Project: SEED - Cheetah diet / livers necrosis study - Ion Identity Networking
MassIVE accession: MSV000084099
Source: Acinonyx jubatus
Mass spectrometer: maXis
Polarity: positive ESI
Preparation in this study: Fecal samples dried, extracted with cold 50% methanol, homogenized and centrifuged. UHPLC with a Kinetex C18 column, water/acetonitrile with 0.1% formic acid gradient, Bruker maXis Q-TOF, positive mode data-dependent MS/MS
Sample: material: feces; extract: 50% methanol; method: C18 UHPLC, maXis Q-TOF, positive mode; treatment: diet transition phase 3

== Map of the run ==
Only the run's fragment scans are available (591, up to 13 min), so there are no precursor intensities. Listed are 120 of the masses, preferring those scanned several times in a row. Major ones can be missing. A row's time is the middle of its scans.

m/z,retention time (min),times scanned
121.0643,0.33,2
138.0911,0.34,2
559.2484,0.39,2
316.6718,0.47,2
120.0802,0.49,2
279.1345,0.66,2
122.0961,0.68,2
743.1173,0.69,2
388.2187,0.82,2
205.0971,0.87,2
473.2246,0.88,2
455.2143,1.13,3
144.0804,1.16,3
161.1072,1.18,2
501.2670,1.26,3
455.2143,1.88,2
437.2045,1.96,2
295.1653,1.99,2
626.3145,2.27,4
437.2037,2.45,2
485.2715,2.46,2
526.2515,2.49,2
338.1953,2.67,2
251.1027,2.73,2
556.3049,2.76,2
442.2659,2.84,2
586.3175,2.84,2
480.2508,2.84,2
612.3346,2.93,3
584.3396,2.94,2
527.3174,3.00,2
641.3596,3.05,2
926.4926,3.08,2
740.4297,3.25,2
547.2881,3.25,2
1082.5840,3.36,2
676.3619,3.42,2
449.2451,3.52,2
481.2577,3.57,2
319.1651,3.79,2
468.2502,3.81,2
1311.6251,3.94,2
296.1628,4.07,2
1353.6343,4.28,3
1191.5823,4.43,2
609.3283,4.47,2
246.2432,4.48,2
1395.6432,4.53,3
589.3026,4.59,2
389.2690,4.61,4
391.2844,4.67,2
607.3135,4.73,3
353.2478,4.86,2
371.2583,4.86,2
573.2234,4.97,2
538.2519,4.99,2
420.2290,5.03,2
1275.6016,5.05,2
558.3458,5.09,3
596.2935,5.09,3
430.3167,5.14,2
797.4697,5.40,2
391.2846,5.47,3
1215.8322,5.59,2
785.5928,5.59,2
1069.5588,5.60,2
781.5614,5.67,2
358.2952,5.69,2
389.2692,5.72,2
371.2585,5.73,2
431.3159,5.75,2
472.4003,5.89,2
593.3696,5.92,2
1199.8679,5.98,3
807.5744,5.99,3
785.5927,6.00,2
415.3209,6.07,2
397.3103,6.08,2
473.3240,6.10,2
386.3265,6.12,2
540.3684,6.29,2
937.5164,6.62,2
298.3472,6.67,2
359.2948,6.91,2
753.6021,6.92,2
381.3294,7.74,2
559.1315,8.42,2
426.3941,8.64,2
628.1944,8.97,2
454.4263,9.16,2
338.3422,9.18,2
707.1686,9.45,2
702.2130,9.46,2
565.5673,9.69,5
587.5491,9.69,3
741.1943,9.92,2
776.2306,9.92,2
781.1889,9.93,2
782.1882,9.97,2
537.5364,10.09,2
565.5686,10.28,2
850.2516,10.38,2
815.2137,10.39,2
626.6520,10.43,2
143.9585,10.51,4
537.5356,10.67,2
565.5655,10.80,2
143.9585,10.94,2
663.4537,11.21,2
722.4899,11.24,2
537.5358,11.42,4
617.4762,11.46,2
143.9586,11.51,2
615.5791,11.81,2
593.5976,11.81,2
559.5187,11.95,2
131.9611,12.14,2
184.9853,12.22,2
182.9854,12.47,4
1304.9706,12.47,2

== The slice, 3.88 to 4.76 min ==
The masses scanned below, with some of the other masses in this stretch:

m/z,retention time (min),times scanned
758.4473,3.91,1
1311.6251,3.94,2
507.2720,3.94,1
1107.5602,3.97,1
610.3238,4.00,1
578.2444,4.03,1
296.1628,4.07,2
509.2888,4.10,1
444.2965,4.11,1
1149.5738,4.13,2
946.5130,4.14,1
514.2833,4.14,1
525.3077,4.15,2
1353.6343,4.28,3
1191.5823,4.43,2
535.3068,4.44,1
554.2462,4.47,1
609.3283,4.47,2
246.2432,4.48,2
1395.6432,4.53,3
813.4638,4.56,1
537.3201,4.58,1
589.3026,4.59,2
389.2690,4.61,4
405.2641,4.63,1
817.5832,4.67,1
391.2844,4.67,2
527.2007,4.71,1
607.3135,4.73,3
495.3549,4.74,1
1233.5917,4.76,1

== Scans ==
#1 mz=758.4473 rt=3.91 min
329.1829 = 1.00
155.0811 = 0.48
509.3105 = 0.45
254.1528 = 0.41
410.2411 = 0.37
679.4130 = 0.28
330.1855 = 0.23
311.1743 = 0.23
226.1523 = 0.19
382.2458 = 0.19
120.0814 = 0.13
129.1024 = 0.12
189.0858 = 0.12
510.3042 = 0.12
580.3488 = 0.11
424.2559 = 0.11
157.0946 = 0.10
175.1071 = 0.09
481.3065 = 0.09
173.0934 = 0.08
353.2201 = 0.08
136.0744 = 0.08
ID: Small ions: 155.0811 C7H11N2O2+, 129.1024 C6H13N2O+.

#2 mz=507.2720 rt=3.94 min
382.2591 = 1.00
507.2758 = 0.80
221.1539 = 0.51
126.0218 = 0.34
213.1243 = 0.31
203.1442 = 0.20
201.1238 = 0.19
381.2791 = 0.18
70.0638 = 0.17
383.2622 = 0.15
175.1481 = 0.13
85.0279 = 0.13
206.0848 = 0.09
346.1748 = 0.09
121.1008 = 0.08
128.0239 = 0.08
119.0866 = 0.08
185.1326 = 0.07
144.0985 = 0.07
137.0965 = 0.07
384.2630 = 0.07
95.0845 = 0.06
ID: Small ions: 121.1008 C9H13+, 85.0279 C4H5O2+.

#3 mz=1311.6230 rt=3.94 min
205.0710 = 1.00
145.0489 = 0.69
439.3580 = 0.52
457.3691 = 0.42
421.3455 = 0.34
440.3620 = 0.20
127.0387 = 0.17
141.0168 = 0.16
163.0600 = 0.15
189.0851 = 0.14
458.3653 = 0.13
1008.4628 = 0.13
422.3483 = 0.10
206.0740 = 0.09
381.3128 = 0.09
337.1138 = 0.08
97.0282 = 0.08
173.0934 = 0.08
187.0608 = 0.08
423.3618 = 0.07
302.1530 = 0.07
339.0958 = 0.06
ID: Likely formula C61H98O30 ([M+H]+, ion C61H99O30+). Class: Organooxygen compounds.
Possible structures for C61H98O30 [M+H]+ (probability):
  CC(=O)OCC1OC(OC2C(O)COC(OC3C(O)C(C)(C)CC4C5=CCC6C7(C)CCC(OC8OC(C(=O)O)C(O)C(O)C8OC8OC(CO)C(O)C(O)C8OC8OC(CO)C(O)C(O)C8O)C(C)(CO)C7CCC6(C)C5(C)CCC43C)C2O)C(O)C(O)C1O (in silico) 0.09
  CC(=O)OC1C(OC2OCC(O)C(OC3OC(CO)C(O)C(O)C3O)C2O)C2(C)CCC3(C)C(=CCC4C5(C)CCC(OC6OC(C(=O)O)C(O)C(O)C6OC6OC(CO)C(O)C(O)C6OC6OC(CO)C(O)C(O)C6O)C(C)(CO)C5CCC43C)C2CC1(C)C 0.07
  none of these 0.84
Peaks:
  97.0282: C5H5O2+
  127.0387: C6H7O3+
  145.0489: C6H9O4+
  163.0600: C6H11O5+
  205.0710: C8H13O6+
  421.3455: C30H45O+
  423.3618: C30H47O+
  1008.4628: C43H76O26+•

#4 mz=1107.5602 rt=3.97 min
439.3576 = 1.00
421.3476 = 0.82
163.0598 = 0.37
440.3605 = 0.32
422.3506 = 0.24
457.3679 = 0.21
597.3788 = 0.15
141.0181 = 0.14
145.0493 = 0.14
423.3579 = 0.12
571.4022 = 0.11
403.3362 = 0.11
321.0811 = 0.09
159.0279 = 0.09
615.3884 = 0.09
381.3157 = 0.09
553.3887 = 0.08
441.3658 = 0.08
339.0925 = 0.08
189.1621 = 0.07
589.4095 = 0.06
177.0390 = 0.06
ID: [M+H]+ of C53H86O24; a weak lead is Soyasaponin A2, CC1(C)CC2C3=CCC4C5(C)CCC(OC6OC(C(=O)O)C(O)C(O)C6OC6OC(CO)C(O)C(O)C6O)C(C)(CO)C5CCC4(C)C3(C)CCC2(C)C(OC2OCC(O)C(OC3OC(CO)C(O)C(O)C3O)C2O)C1O or something close to it.

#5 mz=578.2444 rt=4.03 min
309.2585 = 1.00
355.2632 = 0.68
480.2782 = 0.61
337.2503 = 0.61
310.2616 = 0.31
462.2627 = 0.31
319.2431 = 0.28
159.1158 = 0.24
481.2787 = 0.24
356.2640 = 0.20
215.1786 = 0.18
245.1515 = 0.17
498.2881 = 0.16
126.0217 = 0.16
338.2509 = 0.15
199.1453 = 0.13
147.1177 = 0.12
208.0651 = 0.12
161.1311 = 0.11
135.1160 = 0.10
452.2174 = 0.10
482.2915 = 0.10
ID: Likely formula C26H43NO9S2 ([M+H]+, ion C26H44NO9S2+).

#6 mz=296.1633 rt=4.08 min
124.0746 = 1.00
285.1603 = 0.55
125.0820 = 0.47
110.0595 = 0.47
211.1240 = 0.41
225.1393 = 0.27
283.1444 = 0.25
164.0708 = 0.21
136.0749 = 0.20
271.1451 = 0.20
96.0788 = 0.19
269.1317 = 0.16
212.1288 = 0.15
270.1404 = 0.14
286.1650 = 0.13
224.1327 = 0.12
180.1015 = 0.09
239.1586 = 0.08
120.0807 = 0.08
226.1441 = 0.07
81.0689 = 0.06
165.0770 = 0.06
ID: Small ions: 136.0749 C8H10NO+, 125.0820 C5H9N4+, 120.0807 C8H10N+, 110.0595 C6H8NO+.

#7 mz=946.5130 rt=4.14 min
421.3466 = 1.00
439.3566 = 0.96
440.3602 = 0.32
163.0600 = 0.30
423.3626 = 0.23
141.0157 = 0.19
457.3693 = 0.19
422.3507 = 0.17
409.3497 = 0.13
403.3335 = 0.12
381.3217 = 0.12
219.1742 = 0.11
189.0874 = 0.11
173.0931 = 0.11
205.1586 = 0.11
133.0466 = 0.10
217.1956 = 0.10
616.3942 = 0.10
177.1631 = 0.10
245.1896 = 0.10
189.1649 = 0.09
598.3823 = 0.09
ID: Small ions: 163.0600 C6H11O5+.

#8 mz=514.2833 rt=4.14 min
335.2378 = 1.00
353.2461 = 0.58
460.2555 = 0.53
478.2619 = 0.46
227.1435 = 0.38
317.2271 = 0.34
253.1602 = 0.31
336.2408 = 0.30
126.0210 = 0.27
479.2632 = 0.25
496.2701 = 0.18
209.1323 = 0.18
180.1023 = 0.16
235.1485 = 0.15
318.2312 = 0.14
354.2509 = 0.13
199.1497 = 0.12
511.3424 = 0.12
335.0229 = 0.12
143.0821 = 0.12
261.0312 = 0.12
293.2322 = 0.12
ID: The ion is C26H44NO7S+.

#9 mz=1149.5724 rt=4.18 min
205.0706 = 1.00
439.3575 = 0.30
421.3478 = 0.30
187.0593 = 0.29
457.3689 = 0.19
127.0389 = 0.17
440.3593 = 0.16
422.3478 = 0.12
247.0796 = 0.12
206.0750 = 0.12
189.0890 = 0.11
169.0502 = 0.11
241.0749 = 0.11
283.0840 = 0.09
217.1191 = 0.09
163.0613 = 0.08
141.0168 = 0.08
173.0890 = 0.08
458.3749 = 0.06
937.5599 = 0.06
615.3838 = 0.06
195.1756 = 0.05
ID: Best ion formula, uncertain: C55H89O25+. This scan alone may not settle the call.

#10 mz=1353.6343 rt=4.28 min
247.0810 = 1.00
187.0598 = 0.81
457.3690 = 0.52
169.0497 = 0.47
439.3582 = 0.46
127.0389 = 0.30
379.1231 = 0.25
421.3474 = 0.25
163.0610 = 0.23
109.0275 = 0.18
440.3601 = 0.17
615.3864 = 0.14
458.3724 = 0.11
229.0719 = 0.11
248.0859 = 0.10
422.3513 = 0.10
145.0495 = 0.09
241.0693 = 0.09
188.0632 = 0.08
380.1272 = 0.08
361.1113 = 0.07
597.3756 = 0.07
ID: Best ion formula, uncertain: C63H101O31+.
Peaks:
  109.0275: C6H5O2+
  127.0389: C6H7O3+
  145.0495: C6H9O4+
  169.0497: C8H9O4+
  187.0598: C8H11O5+
  241.0693: C11H13O6+
  247.0810: C10H15O7+
  361.1113: C15H21O10+
  379.1231: C15H23O11+

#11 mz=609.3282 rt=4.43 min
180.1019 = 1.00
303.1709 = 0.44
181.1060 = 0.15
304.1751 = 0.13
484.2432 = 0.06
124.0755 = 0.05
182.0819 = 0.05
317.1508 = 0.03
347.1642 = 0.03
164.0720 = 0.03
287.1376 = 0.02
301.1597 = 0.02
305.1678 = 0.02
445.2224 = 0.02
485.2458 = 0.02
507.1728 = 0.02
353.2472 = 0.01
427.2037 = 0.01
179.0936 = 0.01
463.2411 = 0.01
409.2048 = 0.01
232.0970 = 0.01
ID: Likely formula C33H44N4O7 ([M+H]+, ion C33H45N4O7+). Class: Tetrapyrroles and derivatives.
Peaks:
  124.0755: C7H10NO+
  180.1019: C10H14NO2+
  484.2432: C26H34N3O6+ (loss of C7H11NO)

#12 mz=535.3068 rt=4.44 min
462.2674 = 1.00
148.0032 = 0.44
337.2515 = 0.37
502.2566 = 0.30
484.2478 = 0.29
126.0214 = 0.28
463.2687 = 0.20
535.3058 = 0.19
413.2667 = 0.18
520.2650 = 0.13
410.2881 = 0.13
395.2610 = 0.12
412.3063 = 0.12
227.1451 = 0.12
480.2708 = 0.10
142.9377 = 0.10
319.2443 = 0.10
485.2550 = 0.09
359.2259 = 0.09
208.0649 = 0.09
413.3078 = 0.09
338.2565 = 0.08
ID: Best ion formula, uncertain: C25H47N2O8S+. This scan alone may not settle the call.
Possible structures for C25H46N2O8S [M+H]+ (probability):
  C[N+](C)(C)CC(CC(=O)[O-])OC(=O)CCCCCCCC=CCCCCCC(=O)NCCS(=O)(=O)O (in silico) 0.14
  none of these 0.86
Peaks:
  126.0214: C2H8NO3S+
  227.1451: C13H23OS+
  319.2443: C21H35S+
  395.2610: C23H39O3S+ (loss of C2H8N2O5)
  410.2881: C23H40NO5+ (loss of C2H7NO3S)
  413.2667: C18H41N2O6S+ (loss of C7H6O2)
  413.3078: C24H45O3S+ (loss of CH2N2O5)
  484.2478: C25H40O7S+•
  502.2566: C25H42O8S+•
  535.3058: precursor

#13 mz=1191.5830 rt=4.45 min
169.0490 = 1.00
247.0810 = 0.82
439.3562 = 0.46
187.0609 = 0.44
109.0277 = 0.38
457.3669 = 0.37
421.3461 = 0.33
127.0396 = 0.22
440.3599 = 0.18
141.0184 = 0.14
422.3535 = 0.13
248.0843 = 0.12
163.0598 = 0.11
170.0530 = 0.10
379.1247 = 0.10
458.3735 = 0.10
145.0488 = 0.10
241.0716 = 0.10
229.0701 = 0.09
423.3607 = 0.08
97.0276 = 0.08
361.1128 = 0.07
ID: Likely formula C57H90O26 ([M+H]+, ion C57H91O26+).
Peaks:
  97.0276: C5H5O2+
  109.0277: C6H5O2+
  127.0396: C6H7O3+
  141.0184: C6H5O4+
  145.0488: C6H9O4+
  163.0598: C6H11O5+
  169.0490: C8H9O4+
  229.0701: C10H13O6+
  247.0810: C10H15O7+
  361.1128: C15H21O10+
  421.3461: C30H45O+
  422.3535: C30H46O+•
  423.3607: C30H47O+
  439.3562: C30H47O2+
  457.3669: C30H49O3+
  458.3735: C30H50O3+•

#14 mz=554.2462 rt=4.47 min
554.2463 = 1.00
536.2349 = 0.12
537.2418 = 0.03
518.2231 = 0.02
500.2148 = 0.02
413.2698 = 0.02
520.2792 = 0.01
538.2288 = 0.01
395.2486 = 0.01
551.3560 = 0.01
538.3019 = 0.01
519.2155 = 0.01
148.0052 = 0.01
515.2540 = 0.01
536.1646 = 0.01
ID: Neutral losses: H2O to 536.2349, 2 H2O to 518.2231.

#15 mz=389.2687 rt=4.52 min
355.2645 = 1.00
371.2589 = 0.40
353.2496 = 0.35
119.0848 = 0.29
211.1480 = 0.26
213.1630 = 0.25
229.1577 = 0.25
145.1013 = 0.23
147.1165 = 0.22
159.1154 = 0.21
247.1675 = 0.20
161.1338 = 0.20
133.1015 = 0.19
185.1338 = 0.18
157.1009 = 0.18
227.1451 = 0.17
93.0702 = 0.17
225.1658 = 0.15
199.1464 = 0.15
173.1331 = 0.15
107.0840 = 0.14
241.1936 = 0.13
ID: The ion is C24H37O4+.

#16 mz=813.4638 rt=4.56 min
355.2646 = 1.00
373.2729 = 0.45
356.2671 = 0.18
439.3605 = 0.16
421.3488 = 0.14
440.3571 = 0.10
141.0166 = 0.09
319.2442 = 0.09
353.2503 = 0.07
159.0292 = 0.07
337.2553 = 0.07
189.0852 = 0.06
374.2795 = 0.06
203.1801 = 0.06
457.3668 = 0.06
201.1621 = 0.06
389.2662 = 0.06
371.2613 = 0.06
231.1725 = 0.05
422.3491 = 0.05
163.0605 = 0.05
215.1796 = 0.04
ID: The ion is C42H69O15+. This scan alone may not settle the call.

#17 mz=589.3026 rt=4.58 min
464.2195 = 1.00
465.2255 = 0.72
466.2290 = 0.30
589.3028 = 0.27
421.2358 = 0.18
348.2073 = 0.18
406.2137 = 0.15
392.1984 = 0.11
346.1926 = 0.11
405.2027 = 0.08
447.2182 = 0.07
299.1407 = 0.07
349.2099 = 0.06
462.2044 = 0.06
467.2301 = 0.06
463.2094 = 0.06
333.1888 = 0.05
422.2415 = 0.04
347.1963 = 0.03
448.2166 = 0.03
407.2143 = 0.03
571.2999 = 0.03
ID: Likely formula C33H40N4O6 ([M+H]+, ion C33H41N4O6+).
Possible structures for C33H40N4O6 [M+H]+ (probability):
  CC=C1C(=CC2=NC(=Cc3[nH]c(CC4NC(=O)C(CC)=C4C)c(C)c3CCC(=O)O)C(CCC(=O)O)=C2C)NC(=O)C1C (in silico) 0.13
  none of these 0.87
Peaks:
  346.1926: C24H26O2+•
  421.2358: C27H33O4+ (loss of C6H8N4O2)
  462.2044: C31H28NO3+
  463.2094: C28H31O6+ (loss of C5H10N4)
  464.2195: C31H30NO3+
  465.2255: C28H33O6+ (loss of C5H8N4)
  589.3028: precursor

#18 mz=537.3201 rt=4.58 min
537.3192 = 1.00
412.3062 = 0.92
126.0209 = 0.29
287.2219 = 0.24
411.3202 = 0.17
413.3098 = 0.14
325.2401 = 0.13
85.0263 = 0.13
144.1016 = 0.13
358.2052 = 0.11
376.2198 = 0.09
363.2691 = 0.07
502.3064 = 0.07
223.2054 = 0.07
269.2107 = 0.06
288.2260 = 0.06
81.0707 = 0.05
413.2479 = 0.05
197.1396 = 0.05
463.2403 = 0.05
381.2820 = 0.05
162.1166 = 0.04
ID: Likely formula C25H48N2O8S ([M+H]+, ion C25H49N2O8S+).

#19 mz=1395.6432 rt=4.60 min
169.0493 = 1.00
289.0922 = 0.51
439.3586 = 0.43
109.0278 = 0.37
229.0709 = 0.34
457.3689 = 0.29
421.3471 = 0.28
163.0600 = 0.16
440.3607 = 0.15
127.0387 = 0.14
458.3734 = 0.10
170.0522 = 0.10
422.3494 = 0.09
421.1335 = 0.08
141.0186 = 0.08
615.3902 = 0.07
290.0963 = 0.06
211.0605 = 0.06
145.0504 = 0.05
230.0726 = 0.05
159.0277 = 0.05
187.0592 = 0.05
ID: Small ions: 169.0493 C8H9O4+, 163.0600 C6H11O5+, 145.0504 C7H5N4+, 127.0387 C6H7O3+, 109.0278 C6H5O2+.

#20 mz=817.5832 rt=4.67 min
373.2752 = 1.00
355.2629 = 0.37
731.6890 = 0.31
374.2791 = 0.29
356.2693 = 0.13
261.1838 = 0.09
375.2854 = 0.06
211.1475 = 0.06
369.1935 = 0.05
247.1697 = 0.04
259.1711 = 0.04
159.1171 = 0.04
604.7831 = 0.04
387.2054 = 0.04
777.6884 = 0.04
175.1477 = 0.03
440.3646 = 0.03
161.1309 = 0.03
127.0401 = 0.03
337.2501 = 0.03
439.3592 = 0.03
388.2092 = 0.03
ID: The ion is C48H81O10+. This scan alone may not settle the call.

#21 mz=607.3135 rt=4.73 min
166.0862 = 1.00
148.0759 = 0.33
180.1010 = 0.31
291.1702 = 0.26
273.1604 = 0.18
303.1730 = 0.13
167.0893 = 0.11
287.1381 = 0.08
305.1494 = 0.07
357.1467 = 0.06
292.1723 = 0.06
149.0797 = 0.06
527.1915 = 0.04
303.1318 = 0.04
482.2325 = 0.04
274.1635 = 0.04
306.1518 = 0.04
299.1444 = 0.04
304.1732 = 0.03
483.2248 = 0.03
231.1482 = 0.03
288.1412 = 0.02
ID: Likely formula C33H42N4O7 ([M+H]+, ion C33H43N4O7+). Class: Tetrapyrroles and derivatives.
Peaks:
  148.0759: C9H10NO+
  166.0862: C9H12NO2+
  180.1010: C10H14NO2+
  287.1381: C16H19N2O3+
  291.1702: C16H23N2O3+
  303.1730: C22H23O+
  305.1494: C16H21N2O4+
  357.1467: C24H21O3+

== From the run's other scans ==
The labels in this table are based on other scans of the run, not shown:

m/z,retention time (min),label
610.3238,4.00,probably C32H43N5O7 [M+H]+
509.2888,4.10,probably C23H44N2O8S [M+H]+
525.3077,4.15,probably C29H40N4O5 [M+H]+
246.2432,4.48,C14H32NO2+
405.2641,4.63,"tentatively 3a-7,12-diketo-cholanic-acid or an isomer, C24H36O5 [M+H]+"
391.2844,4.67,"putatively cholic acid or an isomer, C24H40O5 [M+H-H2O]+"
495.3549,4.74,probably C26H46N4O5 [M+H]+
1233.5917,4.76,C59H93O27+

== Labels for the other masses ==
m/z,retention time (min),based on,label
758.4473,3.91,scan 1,unassigned
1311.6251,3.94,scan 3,probably C61H98O30 [M+H]+
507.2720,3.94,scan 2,unassigned
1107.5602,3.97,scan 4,"tentatively Soyasaponin A2 or an isomer, C53H86O24 [M+H]+"
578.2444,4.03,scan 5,probably C26H43NO9S2 [M+H]+
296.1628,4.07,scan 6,unassigned
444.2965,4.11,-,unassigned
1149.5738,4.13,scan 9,tentatively C55H89O25+
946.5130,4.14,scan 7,unassigned
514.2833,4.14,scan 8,probably C26H44NO7S+
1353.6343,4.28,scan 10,tentatively C63H101O31+
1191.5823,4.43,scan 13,probably C57H90O26 [M+H]+
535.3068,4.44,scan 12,tentatively C25H47N2O8S+
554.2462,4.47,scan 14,unassigned
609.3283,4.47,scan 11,probably C33H44N4O7 [M+H]+
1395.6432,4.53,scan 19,unassigned
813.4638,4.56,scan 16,probably C42H69O15+
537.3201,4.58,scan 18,probably C25H48N2O8S [M+H]+
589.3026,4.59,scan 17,probably C33H40N4O6 [M+H]+
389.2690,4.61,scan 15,probably C24H37O4+
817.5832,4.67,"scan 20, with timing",probably [2M+H]+ of the molecule that gives 391.2844 (putatively cholic acid or an isomer)
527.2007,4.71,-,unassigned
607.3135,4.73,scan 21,probably C33H42N4O7 [M+H]+

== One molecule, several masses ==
- At 4.67 min, 2 masses probably come from one molecule, putatively cholic acid or an isomer (C24H40O5): 391.2844 [M+H-H2O]+ and 817.5832 [2M+H]+.